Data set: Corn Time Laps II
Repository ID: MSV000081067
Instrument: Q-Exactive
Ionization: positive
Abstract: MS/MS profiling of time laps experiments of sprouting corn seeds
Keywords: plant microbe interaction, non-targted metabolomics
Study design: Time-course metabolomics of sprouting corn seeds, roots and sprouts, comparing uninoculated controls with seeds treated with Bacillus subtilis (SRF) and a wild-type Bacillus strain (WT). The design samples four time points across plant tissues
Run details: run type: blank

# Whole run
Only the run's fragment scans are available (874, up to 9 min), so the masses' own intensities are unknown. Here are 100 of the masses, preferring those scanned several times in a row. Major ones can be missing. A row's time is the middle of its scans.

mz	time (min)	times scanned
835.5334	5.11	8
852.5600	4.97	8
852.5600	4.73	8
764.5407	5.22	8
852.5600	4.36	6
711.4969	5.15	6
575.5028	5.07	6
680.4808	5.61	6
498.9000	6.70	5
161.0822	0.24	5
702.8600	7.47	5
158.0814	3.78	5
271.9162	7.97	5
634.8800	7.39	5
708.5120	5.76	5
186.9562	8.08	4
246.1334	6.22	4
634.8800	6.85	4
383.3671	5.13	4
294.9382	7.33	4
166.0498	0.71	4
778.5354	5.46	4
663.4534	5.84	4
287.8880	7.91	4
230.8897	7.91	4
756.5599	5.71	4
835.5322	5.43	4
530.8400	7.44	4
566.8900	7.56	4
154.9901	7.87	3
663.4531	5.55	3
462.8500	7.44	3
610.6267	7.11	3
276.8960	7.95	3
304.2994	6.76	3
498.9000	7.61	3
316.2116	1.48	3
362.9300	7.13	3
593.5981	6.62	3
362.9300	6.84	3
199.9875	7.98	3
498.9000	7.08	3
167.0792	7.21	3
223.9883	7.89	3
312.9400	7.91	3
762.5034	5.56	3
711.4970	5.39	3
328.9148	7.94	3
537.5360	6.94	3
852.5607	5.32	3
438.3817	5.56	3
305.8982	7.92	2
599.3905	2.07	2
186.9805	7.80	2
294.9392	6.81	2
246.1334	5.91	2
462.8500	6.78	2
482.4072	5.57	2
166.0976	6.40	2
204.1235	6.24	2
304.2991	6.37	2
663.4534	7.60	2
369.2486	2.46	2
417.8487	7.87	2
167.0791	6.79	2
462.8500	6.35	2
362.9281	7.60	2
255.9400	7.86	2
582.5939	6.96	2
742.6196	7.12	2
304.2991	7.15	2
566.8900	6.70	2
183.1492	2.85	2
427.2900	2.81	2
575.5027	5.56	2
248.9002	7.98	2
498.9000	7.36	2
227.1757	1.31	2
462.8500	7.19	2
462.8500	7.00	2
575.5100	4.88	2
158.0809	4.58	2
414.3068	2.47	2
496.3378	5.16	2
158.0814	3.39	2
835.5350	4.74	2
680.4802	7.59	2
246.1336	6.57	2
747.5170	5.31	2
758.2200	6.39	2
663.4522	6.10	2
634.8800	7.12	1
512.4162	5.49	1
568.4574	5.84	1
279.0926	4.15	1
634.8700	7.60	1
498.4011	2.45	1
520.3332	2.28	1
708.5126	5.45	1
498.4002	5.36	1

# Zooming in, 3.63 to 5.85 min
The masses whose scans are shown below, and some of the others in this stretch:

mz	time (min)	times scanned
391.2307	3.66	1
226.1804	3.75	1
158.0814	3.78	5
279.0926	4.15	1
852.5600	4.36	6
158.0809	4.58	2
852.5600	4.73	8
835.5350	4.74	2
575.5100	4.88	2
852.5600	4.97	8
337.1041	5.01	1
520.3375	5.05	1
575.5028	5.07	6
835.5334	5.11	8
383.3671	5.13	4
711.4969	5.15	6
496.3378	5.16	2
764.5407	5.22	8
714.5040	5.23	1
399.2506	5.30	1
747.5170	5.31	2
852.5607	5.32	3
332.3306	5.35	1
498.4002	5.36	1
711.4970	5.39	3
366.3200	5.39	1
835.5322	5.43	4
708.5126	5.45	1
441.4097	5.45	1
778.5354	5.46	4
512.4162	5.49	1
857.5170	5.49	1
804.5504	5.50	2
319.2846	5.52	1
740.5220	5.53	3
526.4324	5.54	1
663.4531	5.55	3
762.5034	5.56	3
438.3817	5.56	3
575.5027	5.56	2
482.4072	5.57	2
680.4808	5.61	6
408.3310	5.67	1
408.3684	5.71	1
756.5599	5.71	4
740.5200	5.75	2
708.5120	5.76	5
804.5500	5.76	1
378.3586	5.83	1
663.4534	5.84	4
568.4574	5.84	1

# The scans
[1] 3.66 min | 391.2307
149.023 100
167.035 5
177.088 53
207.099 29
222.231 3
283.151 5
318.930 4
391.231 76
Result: Likely Hexa(methoxymethyl)melamine, COCN(COC)c1nc(N(COC)COC)nc(N(COC)COC)n1 (C15H30N6O6, [M+H]+). Likely class: Organonitrogen compounds.
Peaks: 391.231 C15H31N6O6+ precursor; 207.099 C8H11N6O+; 177.088 C7H9N6+; 149.023 C8H5O3+
Possible structures for C15H30N6O6 [M+H]+ (probability): Hexa(methoxymethyl)melamine, COCN(COC)c1nc(N(COC)COC)nc(N(COC)COC)n1: 79%; other: 21%

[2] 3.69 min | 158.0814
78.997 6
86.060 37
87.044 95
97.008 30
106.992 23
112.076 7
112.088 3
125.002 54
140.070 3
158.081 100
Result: Ion formula probably C7H12NO3+.
Peaks: 158.081 C7H12NO3+ precursor; 112.076 C6H10NO+ (loss of CH2O2); 87.044 C4H7O2+ (loss of C3H5NO); 86.060 C4H8NO+ (loss of C3H4O2)

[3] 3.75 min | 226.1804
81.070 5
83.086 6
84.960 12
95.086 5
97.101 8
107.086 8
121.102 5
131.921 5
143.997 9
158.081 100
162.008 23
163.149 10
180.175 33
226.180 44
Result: Composition C13H24NO2+; not identified further. A better scan would help confirm this. Some main peaks are unassigned, so the spectrum may be mixed.

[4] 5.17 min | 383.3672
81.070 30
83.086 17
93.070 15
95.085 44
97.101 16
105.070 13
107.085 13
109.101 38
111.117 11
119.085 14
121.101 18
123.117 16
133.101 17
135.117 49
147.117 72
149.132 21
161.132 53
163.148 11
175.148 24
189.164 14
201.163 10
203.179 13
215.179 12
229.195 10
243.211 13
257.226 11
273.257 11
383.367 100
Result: Composition C28H47+; not identified further.
Peaks: 383.367 C28H47+ precursor; 273.257 C20H33+; 257.226 C19H29+; 243.211 C18H27+; 229.195 C17H25+; 215.179 C16H23+; 203.179 C15H23+; 201.163 C15H21+; 189.164 C14H21+; 175.148 C13H19+; 163.148 C12H19+; 161.132 C12H17+; 149.132 C11H17+; 147.117 C11H15+; 135.117 C10H15+; 133.101 C10H13+; 123.117 C9H15+; 121.101 C9H13+; 119.085 C9H11+; 111.117 C8H15+; 109.101 C8H13+; 107.085 C8H11+; 105.070 C8H9+; 97.101 C7H13+; 95.085 C7H11+; 93.070 C7H9+; 83.086 C6H11+; 81.070 C6H9+
Possible structures (probability): Campesterol, CC(C)C(C)CCC(C)C1CCC2C3CC=C4CC(O)CCC4(C)C3CCC12C as [M+H-H2O]+: 26%; 6alpha-hydroxycampestanol, CC(C)C(C)CCC(C)C1CCC2C3CC(O)C4CC(O)CCC4(C)C3CCC12C as [M+H-2H2O]+: 4%; other: 70%

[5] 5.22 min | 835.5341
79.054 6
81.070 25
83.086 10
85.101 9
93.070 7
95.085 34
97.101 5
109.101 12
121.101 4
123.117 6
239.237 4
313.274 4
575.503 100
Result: Ion C43H80O13P+, likely [M+H]+ of C43H79O13P; structure open.
Peaks: 575.503 C37H67O4+; 313.274 C19H37O3+; 123.117 C9H15+; 121.101 C9H13+; 109.101 C8H13+; 97.101 C7H13+; 95.085 C7H11+; 93.070 C7H9+; 85.101 C6H13+; 83.086 C6H11+; 81.070 C6H9+; 79.054 C6H7+

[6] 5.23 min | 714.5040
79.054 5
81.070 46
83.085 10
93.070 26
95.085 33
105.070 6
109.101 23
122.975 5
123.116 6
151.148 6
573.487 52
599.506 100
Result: Lipid: PE 34:3 (C39H72NO8P, [M+H]+).
Peaks: 573.487 C37H65O4+; 151.148 C11H19+; 123.116 C9H15+; 109.101 C8H13+; 105.070 C8H9+; 95.085 C7H11+; 93.070 C7H9+; 83.085 C6H11+; 81.070 C6H9+; 79.054 C6H7+

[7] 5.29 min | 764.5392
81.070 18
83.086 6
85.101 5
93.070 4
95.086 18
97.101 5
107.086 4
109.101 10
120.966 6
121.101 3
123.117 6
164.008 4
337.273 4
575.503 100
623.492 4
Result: Fragments are those of a phosphatidylglycerol (or its isomer BMP). Mass fits PG 34:2, C40H75O10P, as [M+NH4]+. Sum composition; the individual chains are not resolved.
Peaks: 575.503 C37H67O4+; 337.273 C21H37O3+; 123.117 C9H15+; 109.101 C8H13+; 97.101 C7H13+; 95.086 C7H11+; 93.070 C7H9+; 85.101 C6H13+; 83.086 C6H11+; 81.070 C6H9+

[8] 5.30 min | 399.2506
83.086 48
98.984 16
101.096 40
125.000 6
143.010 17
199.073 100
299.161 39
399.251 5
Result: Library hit: Tri(butoxyethyl)phosphate; C18H39O7P; [M+H]+; CCCCOCCOP(=O)(OCCOCCCC)OCCOCCCC.
Peaks: 399.251 C18H40O7P+ precursor; 299.161 C12H28O6P+; 199.073 C6H16O5P+; 143.010 C2H8O5P+; 125.000 C2H6O4P+; 101.096 C6H13O+; 98.984 H4O4P+; 83.086 C6H11+

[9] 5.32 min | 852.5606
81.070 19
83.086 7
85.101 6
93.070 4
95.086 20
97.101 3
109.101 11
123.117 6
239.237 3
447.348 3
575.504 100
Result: Level 3: PI 34:2 | C43H79O13P | [M+NH4]+.
Peaks: 575.504 C37H67O4+; 123.117 C9H15+; 109.101 C8H13+; 95.086 C7H11+; 93.070 C7H9+; 85.101 C6H13+; 83.086 C6H11+; 81.070 C6H9+

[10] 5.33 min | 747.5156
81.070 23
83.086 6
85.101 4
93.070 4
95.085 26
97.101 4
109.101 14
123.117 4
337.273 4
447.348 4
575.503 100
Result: Ion C40H76O10P+, likely [M+H]+ of C40H75O10P; structure open.
Peaks: 575.503 C37H67O4+; 123.117 C9H15+; 109.101 C8H13+; 95.085 C7H11+; 93.070 C7H9+; 83.086 C6H11+; 81.070 C6H9+

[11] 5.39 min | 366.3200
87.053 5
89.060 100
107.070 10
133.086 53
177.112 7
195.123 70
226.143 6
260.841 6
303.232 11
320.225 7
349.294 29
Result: Ion C19H44NO5+, likely [M+NH4]+ of C19H40O5; structure open.
Peaks: 349.294 C19H41O5+ (loss of NH3); 195.123 C8H19O5+; 107.070 C4H11O3+
Possible structures for C19H40O5 [M+NH4]+ (probability): 2-[2-[2-(2-undecoxyethoxy)ethoxy]ethoxy]ethanol, CCCCCCCCCCCOCCOCCOCCOCCO: 49%; other: 51%

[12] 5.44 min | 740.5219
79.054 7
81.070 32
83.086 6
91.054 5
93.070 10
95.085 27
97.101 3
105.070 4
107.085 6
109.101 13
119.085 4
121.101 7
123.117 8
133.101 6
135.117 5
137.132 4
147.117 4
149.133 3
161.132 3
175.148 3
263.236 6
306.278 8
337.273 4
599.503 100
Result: Lipid: PE 36:4 (C41H74NO8P, [M+H]+). Only the total of carbons and double bonds is known.
Peaks: 599.503 C39H67O4+; 337.273 C21H37O3+; 306.278 C20H36NO+; 263.236 C18H31O+; 147.117 C11H15+; 135.117 C10H15+; 133.101 C10H13+; 123.117 C9H15+; 121.101 C9H13+; 109.101 C8H13+; 107.085 C8H11+; 95.085 C7H11+; 93.070 C7H9+; 91.054 C7H7+; 83.086 C6H11+; 81.070 C6H9+; 79.054 C6H7+

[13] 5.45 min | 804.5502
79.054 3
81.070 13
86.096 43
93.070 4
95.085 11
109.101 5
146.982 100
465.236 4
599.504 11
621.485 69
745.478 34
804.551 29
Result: Composition C44H80NNaO8P+; not identified further.
Peaks: 804.551 C44H80NNaO8P+ precursor; 745.478 C41H71NaO8P+ (loss of C3H9N); 465.236 C23H39NaO6P+; 146.982 C2H5NaO4P+; 109.101 C8H13+; 95.085 C7H11+; 93.070 C7H9+; 86.096 C5H12N+; 81.070 C6H9+

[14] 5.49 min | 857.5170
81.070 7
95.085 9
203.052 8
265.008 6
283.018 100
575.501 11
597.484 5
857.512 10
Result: Ion C43H79NaO13P+, likely [M+Na]+ of C43H79O13P; structure open. Likely class: Glycerophospholipids.
Peaks: 857.512 C43H79NaO13P+ precursor; 283.018 C6H13NaO9P+; 265.008 C6H11NaO8P+; 203.052 C6H12NaO6+; 95.085 C7H11+; 81.070 C6H9+

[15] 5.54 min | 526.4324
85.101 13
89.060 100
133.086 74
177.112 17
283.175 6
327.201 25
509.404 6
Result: Ion C27H60NO8+, likely [M+NH4]+ of C27H56O8; structure open.
Peaks: 509.404 C27H57O8+ (loss of NH3); 327.201 C14H31O8+; 283.175 C12H27O7+; 85.101 C6H13+
Possible structures for C27H56O8 [M+NH4]+ (probability): CCCCCCCCCCCCCOCCOCCOCCOCCOCCOCCOCCO: 19%; CCCCCCCCCCCC(C)OCCOCCOCCOCCOCCOCCOCCO (in silico): 10%; other: 71%

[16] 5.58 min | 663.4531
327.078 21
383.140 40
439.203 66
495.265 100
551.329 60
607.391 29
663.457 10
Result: Tris(2,4-di-tert-butylphenyl)phosphate, C42H63O4P, [M+H]+, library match (level 2). SMILES CC(C)(C)c1ccc(OP(=O)(Oc2ccc(C(C)(C)C)cc2C(C)(C)C)Oc2ccc(C(C)(C)C)cc2C(C)(C)C)c(C(C)(C)C)c1.
Peaks: 663.457 C42H64O4P+ precursor; 607.391 C38H56O4P+ (loss of C4H8); 551.329 C34H48O4P+; 495.265 C30H40O4P+; 439.203 C26H32O4P+; 383.140 C22H24O4P+

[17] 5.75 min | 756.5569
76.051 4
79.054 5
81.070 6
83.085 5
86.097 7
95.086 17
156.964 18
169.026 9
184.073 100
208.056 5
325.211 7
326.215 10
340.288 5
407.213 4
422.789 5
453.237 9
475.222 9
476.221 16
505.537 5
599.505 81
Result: [M+H]+ of PC 34:3, C42H78NO8P (rule-based lipid annotation).
Peaks: 599.505 C39H67O4+; 505.537 C35H69O+; 184.073 C5H15NO4P+; 169.026 C4H10O5P+; 95.086 C7H11+; 86.097 C5H12N+; 83.085 C6H11+; 81.070 C6H9+; 79.054 C6H7+

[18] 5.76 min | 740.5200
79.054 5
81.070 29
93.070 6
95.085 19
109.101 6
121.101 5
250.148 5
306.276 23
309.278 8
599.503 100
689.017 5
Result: Lipid: PE 36:4 (C41H74NO8P, [M+H]+). Sum composition; the individual chains are not resolved.
Peaks: 599.503 C39H67O4+; 309.278 C20H37O2+; 121.101 C9H13+; 109.101 C8H13+; 95.085 C7H11+; 93.070 C7H9+; 81.070 C6H9+; 79.054 C6H7+

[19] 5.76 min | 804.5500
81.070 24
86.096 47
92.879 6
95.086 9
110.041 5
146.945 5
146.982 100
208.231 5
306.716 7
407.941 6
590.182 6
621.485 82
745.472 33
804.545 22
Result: Ion C44H80NNaO8P+, likely [M+Na]+ of C44H80NO8P; structure open. Likely class: Glycerophospholipids.
Peaks: 804.545 C44H80NNaO8P+ precursor; 146.982 C2H5NaO4P+; 146.945 CHNaO5P+; 95.086 C7H11+; 86.096 C5H12N+; 81.070 C6H9+

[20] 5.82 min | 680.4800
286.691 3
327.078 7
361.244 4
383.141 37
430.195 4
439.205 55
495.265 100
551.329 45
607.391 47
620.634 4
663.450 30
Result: This mass peaks at the same time as that of scan 16, and the two masses fit one molecule, C42H63O4P, as [M+H]+ there and [M+NH4]+ here. [M+NH4]+ of C42H63O4P: Tris(2,4-di-tert-butylphenyl)phosphate, CC(C)(C)c1ccc(OP(=O)(Oc2ccc(C(C)(C)C)cc2C(C)(C)C)Oc2ccc(C(C)(C)C)cc2C(C)(C)C)c(C(C)(C)C)c1, or an isomer much like it.
Peaks: 663.450 C42H64O4P+ (loss of NH3); 607.391 C38H56O4P+ (loss of C4H11N); 551.329 C34H48O4P+; 495.265 C30H40O4P+; 439.205 C26H32O4P+; 383.141 C22H24O4P+
Possible structures for C42H63O4P [M+NH4]+ (probability): Tris(2,4-di-tert-butylphenyl)phosphate, CC(C)(C)c1ccc(OP(=O)(Oc2ccc(C(C)(C)C)cc2C(C)(C)C)Oc2ccc(C(C)(C)C)cc2C(C)(C)C)c(C(C)(C)C)c1: 43%; other: 57%

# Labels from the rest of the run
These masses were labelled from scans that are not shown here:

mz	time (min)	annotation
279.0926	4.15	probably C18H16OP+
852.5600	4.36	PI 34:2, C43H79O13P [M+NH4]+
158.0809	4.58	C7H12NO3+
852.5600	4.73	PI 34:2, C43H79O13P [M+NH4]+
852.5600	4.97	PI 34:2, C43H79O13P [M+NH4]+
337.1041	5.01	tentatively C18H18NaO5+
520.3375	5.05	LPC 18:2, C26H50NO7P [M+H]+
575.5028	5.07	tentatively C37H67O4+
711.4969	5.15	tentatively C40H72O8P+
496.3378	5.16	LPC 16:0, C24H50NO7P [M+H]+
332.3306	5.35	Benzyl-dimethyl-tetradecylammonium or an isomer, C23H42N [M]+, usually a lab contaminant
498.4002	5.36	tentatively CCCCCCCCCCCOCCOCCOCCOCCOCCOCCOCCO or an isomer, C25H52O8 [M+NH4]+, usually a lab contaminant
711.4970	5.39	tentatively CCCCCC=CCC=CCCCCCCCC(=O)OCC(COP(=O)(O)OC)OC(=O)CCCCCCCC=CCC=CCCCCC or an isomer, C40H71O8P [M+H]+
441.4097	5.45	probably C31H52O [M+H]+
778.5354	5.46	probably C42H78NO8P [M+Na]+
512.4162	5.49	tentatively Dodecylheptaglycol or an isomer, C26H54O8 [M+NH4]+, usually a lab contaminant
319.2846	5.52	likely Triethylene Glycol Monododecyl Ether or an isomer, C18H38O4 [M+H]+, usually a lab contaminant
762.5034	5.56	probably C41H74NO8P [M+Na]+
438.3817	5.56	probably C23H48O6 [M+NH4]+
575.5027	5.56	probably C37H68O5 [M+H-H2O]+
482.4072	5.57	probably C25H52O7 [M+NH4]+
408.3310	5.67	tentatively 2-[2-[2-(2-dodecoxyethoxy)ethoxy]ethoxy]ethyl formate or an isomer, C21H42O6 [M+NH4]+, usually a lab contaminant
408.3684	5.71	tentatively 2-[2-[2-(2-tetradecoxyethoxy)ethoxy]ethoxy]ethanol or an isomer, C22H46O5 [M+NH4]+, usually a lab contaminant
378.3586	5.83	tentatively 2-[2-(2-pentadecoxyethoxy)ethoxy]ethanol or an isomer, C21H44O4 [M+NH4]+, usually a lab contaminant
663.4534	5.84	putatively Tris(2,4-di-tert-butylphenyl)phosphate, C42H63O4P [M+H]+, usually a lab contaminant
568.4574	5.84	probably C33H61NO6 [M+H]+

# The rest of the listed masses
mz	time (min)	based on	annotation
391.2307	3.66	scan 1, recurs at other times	likely Hexa(methoxymethyl)melamine, C15H30N6O6 [M+H]+, usually a lab contaminant (perhaps background, or a peak's tail)
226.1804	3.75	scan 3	probably C13H24NO2+ (the spectrum may be mixed)
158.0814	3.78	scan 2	tentatively C7H12NO3+
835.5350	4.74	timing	probably [M+H]+ of the molecule that gives 852.5600 (PI 34:2)
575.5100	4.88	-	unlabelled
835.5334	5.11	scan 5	probably C43H79O13P [M+H]+
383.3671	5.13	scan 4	C28H47+
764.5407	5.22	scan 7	PG 34:2 or its isomer BMP, C40H75O10P [M+NH4]+
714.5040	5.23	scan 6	PE 34:3, C39H72NO8P [M+H]+
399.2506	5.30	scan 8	putatively Tri(butoxyethyl)phosphate, C18H39O7P [M+H]+, usually a lab contaminant
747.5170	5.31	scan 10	probably C40H75O10P [M+H]+
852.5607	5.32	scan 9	PI 34:2, C43H79O13P [M+NH4]+
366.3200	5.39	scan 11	probably C19H40O5 [M+NH4]+
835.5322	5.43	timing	probably [M+H]+ of the molecule that gives 857.5170 (C43H79O13P)
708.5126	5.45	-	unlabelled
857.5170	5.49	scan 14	probably C43H79O13P [M+Na]+
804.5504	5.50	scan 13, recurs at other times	C44H80NNaO8P+ (perhaps background, or a peak's tail)
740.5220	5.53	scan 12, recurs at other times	PE 36:4, C41H74NO8P [M+H]+ (perhaps background, or a peak's tail)
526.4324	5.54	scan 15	probably C27H56O8 [M+NH4]+
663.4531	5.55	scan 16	putatively Tris(2,4-di-tert-butylphenyl)phosphate, C42H63O4P [M+H]+, usually a lab contaminant
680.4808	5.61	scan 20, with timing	probably [M+NH4]+ of the molecule that gives 663.4531 (putatively Tris(2,4-di-tert-butylphenyl)phosphate), usually a lab contaminant
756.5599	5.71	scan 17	PC 34:3, C42H78NO8P [M+H]+
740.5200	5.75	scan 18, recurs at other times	PE 36:4, C41H74NO8P [M+H]+ (perhaps background, or a peak's tail)
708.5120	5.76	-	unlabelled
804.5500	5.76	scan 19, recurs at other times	probably C44H80NO8P [M+Na]+ (perhaps background, or a peak's tail)

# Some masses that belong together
- At 4.73 min, 2 masses probably come from one molecule, PI 34:2 (C43H79O13P): 852.5600 [M+NH4]+ and 835.5350 [M+H]+.
- At 5.49 min, 2 masses probably come from one molecule, C43H79O13P: 857.5170 [M+Na]+ and 835.5322 [M+H]+.
- At 5.55 min, 2 masses probably come from one molecule, putatively Tris(2,4-di-tert-butylphenyl)phosphate (C42H63O4P), usually a lab contaminant: 663.4531 [M+H]+ and 680.4808 [M+NH4]+.